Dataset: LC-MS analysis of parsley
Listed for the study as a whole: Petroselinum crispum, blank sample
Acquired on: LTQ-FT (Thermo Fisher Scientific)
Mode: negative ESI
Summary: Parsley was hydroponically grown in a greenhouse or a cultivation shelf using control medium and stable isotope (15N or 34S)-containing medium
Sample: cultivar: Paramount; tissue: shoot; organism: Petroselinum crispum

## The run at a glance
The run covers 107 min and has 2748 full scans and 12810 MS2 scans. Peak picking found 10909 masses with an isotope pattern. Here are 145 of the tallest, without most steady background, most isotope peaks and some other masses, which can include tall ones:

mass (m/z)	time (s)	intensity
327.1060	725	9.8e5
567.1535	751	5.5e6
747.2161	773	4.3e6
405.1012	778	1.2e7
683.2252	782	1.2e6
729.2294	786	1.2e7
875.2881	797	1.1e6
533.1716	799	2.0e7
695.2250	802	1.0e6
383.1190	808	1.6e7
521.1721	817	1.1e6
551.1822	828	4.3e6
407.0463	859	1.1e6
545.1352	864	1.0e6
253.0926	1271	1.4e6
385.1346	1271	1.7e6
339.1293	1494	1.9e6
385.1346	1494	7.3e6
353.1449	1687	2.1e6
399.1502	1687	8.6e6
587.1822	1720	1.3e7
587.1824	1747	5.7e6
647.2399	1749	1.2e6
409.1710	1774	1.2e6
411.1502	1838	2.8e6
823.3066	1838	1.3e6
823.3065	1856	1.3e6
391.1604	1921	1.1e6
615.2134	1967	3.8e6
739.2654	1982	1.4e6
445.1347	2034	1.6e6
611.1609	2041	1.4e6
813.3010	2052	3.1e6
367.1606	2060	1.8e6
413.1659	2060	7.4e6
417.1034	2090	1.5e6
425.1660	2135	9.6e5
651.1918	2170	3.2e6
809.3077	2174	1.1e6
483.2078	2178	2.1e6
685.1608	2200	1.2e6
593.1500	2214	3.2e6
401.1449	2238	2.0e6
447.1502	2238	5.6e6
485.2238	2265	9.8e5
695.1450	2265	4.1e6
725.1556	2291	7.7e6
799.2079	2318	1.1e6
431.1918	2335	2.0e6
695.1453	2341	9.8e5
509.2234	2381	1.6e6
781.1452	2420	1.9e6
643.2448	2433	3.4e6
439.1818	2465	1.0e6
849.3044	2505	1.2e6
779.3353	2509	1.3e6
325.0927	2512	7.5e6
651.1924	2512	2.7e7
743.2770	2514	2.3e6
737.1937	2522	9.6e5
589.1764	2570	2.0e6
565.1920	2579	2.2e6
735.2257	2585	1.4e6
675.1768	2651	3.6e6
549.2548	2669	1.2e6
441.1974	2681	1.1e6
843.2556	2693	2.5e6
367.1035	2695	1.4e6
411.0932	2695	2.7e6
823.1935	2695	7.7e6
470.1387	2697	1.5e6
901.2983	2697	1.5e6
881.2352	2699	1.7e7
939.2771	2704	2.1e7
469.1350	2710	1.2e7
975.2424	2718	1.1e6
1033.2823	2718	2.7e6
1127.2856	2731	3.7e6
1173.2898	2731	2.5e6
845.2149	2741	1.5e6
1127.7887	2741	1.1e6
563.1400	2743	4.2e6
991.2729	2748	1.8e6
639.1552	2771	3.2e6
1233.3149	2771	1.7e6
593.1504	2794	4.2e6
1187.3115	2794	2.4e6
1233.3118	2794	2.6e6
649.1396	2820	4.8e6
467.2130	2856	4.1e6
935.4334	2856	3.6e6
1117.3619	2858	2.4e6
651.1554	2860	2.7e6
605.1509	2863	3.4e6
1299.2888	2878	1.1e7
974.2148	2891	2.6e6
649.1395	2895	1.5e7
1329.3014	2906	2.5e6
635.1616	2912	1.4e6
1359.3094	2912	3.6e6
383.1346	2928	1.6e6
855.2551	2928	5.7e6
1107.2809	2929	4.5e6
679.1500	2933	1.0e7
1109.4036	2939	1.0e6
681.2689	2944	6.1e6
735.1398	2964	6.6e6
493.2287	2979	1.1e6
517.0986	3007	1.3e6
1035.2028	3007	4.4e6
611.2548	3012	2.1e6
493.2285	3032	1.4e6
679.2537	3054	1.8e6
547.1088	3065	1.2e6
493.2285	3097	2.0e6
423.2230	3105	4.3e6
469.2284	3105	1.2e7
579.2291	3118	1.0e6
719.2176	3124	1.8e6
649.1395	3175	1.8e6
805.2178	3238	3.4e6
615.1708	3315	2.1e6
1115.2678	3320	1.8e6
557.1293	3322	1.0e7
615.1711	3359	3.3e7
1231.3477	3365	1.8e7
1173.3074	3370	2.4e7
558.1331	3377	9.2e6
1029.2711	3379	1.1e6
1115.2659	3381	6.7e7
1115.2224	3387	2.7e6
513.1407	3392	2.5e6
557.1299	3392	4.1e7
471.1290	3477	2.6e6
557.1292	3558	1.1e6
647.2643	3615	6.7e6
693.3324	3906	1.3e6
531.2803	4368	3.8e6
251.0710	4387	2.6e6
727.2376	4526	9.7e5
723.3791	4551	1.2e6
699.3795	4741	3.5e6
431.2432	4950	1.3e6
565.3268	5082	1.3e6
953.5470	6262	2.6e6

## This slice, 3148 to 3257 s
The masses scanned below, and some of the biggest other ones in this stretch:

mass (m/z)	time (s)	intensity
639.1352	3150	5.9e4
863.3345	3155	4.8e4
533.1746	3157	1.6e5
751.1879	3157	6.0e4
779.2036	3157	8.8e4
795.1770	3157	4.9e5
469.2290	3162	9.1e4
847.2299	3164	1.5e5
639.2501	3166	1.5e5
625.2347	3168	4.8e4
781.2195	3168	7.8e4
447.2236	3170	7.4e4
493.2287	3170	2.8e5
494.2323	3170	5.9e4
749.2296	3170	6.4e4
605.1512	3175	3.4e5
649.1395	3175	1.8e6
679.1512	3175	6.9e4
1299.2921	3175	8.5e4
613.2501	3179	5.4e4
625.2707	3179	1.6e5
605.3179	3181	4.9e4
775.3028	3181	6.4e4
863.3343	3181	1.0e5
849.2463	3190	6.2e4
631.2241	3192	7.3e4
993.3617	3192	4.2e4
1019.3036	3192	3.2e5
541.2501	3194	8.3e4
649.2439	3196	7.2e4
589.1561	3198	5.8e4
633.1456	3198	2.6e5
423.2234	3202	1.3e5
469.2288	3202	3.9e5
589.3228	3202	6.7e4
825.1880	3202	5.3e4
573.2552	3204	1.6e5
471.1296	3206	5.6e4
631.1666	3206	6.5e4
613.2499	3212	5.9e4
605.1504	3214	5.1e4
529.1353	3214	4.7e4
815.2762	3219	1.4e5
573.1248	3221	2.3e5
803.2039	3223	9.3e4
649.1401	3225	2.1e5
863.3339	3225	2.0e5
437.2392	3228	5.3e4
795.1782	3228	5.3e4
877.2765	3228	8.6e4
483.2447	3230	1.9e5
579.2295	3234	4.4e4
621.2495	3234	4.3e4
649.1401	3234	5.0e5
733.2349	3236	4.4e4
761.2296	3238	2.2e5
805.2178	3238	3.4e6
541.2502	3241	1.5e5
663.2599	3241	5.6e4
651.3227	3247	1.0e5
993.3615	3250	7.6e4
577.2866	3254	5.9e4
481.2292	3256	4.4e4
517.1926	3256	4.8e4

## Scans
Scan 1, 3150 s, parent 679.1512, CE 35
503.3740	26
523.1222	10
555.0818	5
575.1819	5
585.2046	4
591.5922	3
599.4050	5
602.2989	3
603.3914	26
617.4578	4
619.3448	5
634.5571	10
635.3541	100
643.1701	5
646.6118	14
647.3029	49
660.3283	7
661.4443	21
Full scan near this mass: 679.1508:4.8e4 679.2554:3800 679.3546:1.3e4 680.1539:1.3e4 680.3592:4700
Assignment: Tentative composition C30H31O18-. Much of the strong signal is not assigned to this ion.

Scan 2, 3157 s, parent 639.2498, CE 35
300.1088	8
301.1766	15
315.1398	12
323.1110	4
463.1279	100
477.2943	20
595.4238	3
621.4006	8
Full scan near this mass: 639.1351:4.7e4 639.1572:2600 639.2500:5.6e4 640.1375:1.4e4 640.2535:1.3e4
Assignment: Candidate ion formulas, none certain: C35H38F3N2O4S-, score 1.00. Top candidate: [M-H]- of C35H39F3N2O4S. The spectrum may be mixed.

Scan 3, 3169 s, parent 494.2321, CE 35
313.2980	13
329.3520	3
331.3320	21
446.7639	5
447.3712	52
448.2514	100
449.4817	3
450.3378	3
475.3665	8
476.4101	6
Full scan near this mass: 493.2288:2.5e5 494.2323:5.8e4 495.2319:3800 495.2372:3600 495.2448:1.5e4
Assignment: Tentative composition C22H37O12-. What was isolated is the M+1 isotope of that ion.

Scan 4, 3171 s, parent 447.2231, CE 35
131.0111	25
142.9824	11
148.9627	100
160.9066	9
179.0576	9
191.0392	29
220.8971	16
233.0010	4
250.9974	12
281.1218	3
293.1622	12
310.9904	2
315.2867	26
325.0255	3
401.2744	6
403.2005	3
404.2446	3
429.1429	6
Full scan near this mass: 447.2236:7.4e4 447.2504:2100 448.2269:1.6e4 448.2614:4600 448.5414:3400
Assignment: Tentative composition C21H35O10-. Much of the strong signal is not assigned to this ion.

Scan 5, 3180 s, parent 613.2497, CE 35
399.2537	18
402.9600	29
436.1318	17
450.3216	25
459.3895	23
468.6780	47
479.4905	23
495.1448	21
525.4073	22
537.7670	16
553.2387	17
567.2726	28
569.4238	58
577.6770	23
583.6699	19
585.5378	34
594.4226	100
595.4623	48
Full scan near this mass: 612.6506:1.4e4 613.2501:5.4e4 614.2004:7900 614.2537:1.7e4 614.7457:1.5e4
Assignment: Tentative composition C29H41O14-. Much of the strong signal is not assigned to this ion.

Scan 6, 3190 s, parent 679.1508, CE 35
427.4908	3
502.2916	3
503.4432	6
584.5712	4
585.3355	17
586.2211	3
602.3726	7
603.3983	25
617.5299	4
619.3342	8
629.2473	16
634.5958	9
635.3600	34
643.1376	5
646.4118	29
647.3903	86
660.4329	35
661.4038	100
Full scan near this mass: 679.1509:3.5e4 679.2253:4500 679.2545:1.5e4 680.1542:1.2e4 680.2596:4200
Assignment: Tentative composition C30H31O18-. Much of the strong signal is not assigned to this ion.

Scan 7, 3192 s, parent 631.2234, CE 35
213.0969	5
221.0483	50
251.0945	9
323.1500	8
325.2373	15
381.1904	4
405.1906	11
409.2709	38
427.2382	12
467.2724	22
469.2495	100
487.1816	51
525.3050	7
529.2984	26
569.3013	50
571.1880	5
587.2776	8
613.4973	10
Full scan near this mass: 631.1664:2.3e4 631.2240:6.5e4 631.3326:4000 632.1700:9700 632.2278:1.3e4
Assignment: Tentative composition C28H39O16-. This scan alone may not settle the call. Much of the strong signal is not assigned to this ion.

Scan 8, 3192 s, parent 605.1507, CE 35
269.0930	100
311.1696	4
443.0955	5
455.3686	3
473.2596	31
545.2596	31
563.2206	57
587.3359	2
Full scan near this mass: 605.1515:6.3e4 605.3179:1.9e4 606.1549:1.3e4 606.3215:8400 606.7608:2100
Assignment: Tentative composition C28H29O15-. This scan alone may not settle the call. Much of the strong signal is not assigned to this ion.

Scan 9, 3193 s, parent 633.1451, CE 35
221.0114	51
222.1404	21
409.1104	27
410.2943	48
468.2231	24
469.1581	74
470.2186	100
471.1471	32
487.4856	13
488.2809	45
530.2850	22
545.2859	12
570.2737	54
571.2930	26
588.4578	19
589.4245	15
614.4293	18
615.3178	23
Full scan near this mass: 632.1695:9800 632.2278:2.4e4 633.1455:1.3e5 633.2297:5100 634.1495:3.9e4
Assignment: Tentative composition C29H29O16-. Much of the strong signal is not assigned to this ion.

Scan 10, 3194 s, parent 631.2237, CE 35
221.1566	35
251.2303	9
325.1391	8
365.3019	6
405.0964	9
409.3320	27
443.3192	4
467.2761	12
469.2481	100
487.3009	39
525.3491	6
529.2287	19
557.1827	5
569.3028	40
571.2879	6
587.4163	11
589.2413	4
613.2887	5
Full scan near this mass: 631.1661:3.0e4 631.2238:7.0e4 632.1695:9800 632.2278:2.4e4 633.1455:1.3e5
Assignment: Tentative composition C28H39O16-. This scan alone may not settle the call.

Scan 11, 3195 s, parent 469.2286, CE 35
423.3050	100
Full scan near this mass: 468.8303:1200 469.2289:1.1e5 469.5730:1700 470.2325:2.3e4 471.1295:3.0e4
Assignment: Tentative composition C20H37O12-. This ion alone may not settle the call. Much of the strong signal is not assigned to this ion.

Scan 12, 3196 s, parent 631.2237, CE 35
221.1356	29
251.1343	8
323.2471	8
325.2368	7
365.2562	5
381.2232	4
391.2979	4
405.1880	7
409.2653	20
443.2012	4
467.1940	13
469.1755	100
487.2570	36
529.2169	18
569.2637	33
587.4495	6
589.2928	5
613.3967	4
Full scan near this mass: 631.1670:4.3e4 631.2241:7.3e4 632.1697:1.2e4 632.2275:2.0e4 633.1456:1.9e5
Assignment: Tentative composition C28H39O16-.

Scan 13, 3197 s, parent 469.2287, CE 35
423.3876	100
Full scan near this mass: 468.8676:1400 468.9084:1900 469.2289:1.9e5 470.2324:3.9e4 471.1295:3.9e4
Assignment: Tentative composition C20H37O12-. This ion alone may not settle the call. Much of the strong signal is not assigned to this ion.

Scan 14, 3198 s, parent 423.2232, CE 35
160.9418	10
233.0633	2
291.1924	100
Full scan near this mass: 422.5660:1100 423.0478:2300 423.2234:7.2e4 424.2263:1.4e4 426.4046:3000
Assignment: Tentative composition C19H35O10-. This scan alone may not settle the call. Much of the strong signal is not assigned to this ion.

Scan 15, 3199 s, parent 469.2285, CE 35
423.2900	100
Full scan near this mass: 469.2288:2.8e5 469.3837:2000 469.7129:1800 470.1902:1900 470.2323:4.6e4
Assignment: Tentative composition C20H37O12-. This ion alone may not settle the call. Much of the strong signal is not assigned to this ion.

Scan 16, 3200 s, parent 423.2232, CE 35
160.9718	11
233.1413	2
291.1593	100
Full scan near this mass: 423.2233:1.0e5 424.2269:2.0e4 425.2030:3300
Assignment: Tentatively CCCCCCCCOC1OC(COC2OCC(O)C(O)C2O)C(O)C(O)C1O or a related isomer (C19H36O10, [M-H]-). This scan alone may not settle the call.
Fragment ions: 291.1593 C17H23O4-
Candidates for C19H36O10 [M-H]-, with the chance of each: CCCCCCCCOC1OC(COC2OCC(O)C(O)C2O)C(O)C(O)C1O 17% | CCCCCCCCOC1OC(CO)C(O)C(O)C1OC1OCC(O)C(O)C1O 6% | not listed 77%

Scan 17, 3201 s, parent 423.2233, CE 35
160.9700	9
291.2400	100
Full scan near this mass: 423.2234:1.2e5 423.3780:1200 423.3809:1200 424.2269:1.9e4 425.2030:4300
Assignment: Tentative composition C19H35O10-. This scan alone may not settle the call. Much of the strong signal is not assigned to this ion.

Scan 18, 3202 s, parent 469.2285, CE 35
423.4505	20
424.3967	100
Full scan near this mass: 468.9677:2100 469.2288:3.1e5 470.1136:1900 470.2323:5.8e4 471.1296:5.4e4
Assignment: Comes out with scan 16, and together they fit one molecule, C19H36O10, as [M-H]- there and [M+HCOO]- here. The ion is then C20H37O12-.

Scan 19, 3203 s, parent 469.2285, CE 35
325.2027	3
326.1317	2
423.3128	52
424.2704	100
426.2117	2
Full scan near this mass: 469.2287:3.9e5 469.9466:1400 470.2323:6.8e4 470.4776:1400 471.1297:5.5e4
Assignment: Appears at about the same time as scan 16, and the two masses fit one molecule, C19H36O10, as [M-H]- there and [M+HCOO]- here. The ion is then C20H37O12-.

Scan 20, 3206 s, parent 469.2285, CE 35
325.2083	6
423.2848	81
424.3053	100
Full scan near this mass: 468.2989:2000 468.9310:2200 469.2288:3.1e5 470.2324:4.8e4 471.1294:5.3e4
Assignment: Elutes with scan 16, and together they fit one molecule, C19H36O10, as [M-H]- there and [M+HCOO]- here. That would make the ion C20H37O12-.

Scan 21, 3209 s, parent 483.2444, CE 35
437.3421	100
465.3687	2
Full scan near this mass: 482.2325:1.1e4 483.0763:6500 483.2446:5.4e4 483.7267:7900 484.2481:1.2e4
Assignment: Tentative composition C21H39O12-. This ion alone may not settle the call. Much of the strong signal is not assigned to this ion.

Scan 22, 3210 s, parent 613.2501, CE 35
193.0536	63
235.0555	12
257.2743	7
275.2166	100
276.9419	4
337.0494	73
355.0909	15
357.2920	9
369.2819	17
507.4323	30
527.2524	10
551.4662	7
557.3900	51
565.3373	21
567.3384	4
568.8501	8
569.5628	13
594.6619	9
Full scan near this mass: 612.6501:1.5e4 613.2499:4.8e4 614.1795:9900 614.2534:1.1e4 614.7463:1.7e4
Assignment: Candidate ion formulas, none certain: C24H46N4O8PS2-, score 0.32.

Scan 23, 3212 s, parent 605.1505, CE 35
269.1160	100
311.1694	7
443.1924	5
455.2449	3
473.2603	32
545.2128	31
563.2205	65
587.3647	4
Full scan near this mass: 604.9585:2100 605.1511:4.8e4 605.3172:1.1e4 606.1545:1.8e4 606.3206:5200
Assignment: Tentative composition C28H29O15-. This scan alone may not settle the call. Much of the strong signal is not assigned to this ion.

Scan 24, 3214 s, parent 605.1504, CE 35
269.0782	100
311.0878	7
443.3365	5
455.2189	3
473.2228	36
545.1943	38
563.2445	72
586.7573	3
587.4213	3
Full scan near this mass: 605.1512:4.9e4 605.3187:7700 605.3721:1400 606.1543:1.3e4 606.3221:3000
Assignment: Tentative composition C28H29O15-. This scan alone may not settle the call. Much of the strong signal is not assigned to this ion.

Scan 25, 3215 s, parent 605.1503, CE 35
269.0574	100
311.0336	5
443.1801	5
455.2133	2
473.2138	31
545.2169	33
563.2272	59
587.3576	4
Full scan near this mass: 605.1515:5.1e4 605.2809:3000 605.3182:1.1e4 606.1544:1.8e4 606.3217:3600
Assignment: Tentative composition C28H29O15-. This scan alone may not settle the call. Much of the strong signal is not assigned to this ion.

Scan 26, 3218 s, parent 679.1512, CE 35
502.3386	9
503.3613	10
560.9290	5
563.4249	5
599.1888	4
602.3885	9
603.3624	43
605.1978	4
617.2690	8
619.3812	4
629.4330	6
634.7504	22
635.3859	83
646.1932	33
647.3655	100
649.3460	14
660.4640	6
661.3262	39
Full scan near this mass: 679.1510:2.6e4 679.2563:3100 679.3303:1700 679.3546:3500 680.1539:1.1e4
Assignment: Tentative composition C30H31O18-. Much of the strong signal is not assigned to this ion.

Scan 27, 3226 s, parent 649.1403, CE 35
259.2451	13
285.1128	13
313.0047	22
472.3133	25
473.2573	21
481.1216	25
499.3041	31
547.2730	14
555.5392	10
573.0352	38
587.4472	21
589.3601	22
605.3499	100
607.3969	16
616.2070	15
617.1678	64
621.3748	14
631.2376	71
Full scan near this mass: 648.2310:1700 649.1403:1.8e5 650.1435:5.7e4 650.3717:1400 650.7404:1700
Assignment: Tentative composition C29H29O17-. Much of the strong signal is not assigned to this ion.

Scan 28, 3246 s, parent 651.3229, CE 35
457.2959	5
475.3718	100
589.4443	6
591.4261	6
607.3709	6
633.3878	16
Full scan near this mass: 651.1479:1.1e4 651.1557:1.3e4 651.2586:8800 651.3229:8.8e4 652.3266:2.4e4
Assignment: Candidate ion formulas, none certain: C34H53O8P2-, score 0.13.

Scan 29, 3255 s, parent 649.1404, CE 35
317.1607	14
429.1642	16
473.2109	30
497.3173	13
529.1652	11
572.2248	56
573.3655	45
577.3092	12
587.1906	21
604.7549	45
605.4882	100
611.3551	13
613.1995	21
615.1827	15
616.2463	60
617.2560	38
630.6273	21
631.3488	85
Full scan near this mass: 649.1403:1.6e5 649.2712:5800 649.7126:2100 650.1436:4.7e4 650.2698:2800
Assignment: Tentative composition C29H29O17-. Much of the strong signal is not assigned to this ion.

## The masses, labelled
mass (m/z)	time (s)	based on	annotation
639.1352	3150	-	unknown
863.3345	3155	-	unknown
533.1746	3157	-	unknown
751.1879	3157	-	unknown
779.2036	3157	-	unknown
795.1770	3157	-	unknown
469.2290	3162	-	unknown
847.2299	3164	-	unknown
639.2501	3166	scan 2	unknown
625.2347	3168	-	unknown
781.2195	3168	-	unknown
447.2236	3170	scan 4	tentatively C21H35O10- (the spectrum may be mixed)
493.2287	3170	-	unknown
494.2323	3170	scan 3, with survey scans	probably an isotope peak of 493.2287
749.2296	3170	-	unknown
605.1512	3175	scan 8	tentatively C28H29O15- (the spectrum may be mixed)
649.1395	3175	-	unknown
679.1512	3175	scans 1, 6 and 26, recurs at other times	tentatively C30H31O18- (the spectrum may be mixed) (perhaps background, or a peak's tail)
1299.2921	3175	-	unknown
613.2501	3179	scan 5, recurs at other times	tentatively C29H41O14- (the spectrum may be mixed) (perhaps background, or a peak's tail)
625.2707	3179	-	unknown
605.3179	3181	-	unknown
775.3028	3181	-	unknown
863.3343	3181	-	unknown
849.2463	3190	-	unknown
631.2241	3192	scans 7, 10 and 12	tentatively C28H39O16- (the spectrum may be mixed)
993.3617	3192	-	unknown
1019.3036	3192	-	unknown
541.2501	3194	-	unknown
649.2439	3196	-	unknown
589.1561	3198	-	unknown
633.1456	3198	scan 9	tentatively C29H29O16- (the spectrum may be mixed)
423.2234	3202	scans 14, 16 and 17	tentatively CCCCCCCCOC1OC(COC2OCC(O)C(O)C2O)C(O)C(O)C1O or an isomer, C19H36O10 [M-H]-
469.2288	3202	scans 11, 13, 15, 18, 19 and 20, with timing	probably [M+HCOO]- of the molecule that gives 423.2234 (tentatively CCCCCCCCOC1OC(COC2OCC(O)C(O)C2O)C(O)C(O)C1O or an isomer)
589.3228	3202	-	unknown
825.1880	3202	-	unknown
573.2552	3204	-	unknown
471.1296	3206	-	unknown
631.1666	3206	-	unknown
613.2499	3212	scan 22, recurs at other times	unknown (perhaps background, or a peak's tail)
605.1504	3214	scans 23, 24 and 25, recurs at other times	tentatively C28H29O15- (the spectrum may be mixed) (perhaps background, or a peak's tail)
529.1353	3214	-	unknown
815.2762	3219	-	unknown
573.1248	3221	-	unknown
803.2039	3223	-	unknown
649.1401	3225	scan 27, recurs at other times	tentatively C29H29O17- (the spectrum may be mixed) (perhaps background, or a peak's tail)
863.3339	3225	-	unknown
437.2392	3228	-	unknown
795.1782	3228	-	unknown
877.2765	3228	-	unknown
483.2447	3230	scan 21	tentatively C21H39O12- (the spectrum may be mixed)
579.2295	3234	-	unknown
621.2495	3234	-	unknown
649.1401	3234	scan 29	tentatively C29H29O17- (the spectrum may be mixed)
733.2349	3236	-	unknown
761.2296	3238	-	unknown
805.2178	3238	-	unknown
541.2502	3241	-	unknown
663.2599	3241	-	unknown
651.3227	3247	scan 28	unknown
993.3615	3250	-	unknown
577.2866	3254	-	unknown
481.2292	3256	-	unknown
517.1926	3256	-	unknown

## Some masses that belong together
- At 3202 s, 2 masses probably come from one molecule, tentatively CCCCCCCCOC1OC(COC2OCC(O)C(O)C2O)C(O)C(O)C1O or an isomer (C19H36O10): 423.2234 [M-H]- and 469.2288 [M+HCOO]-.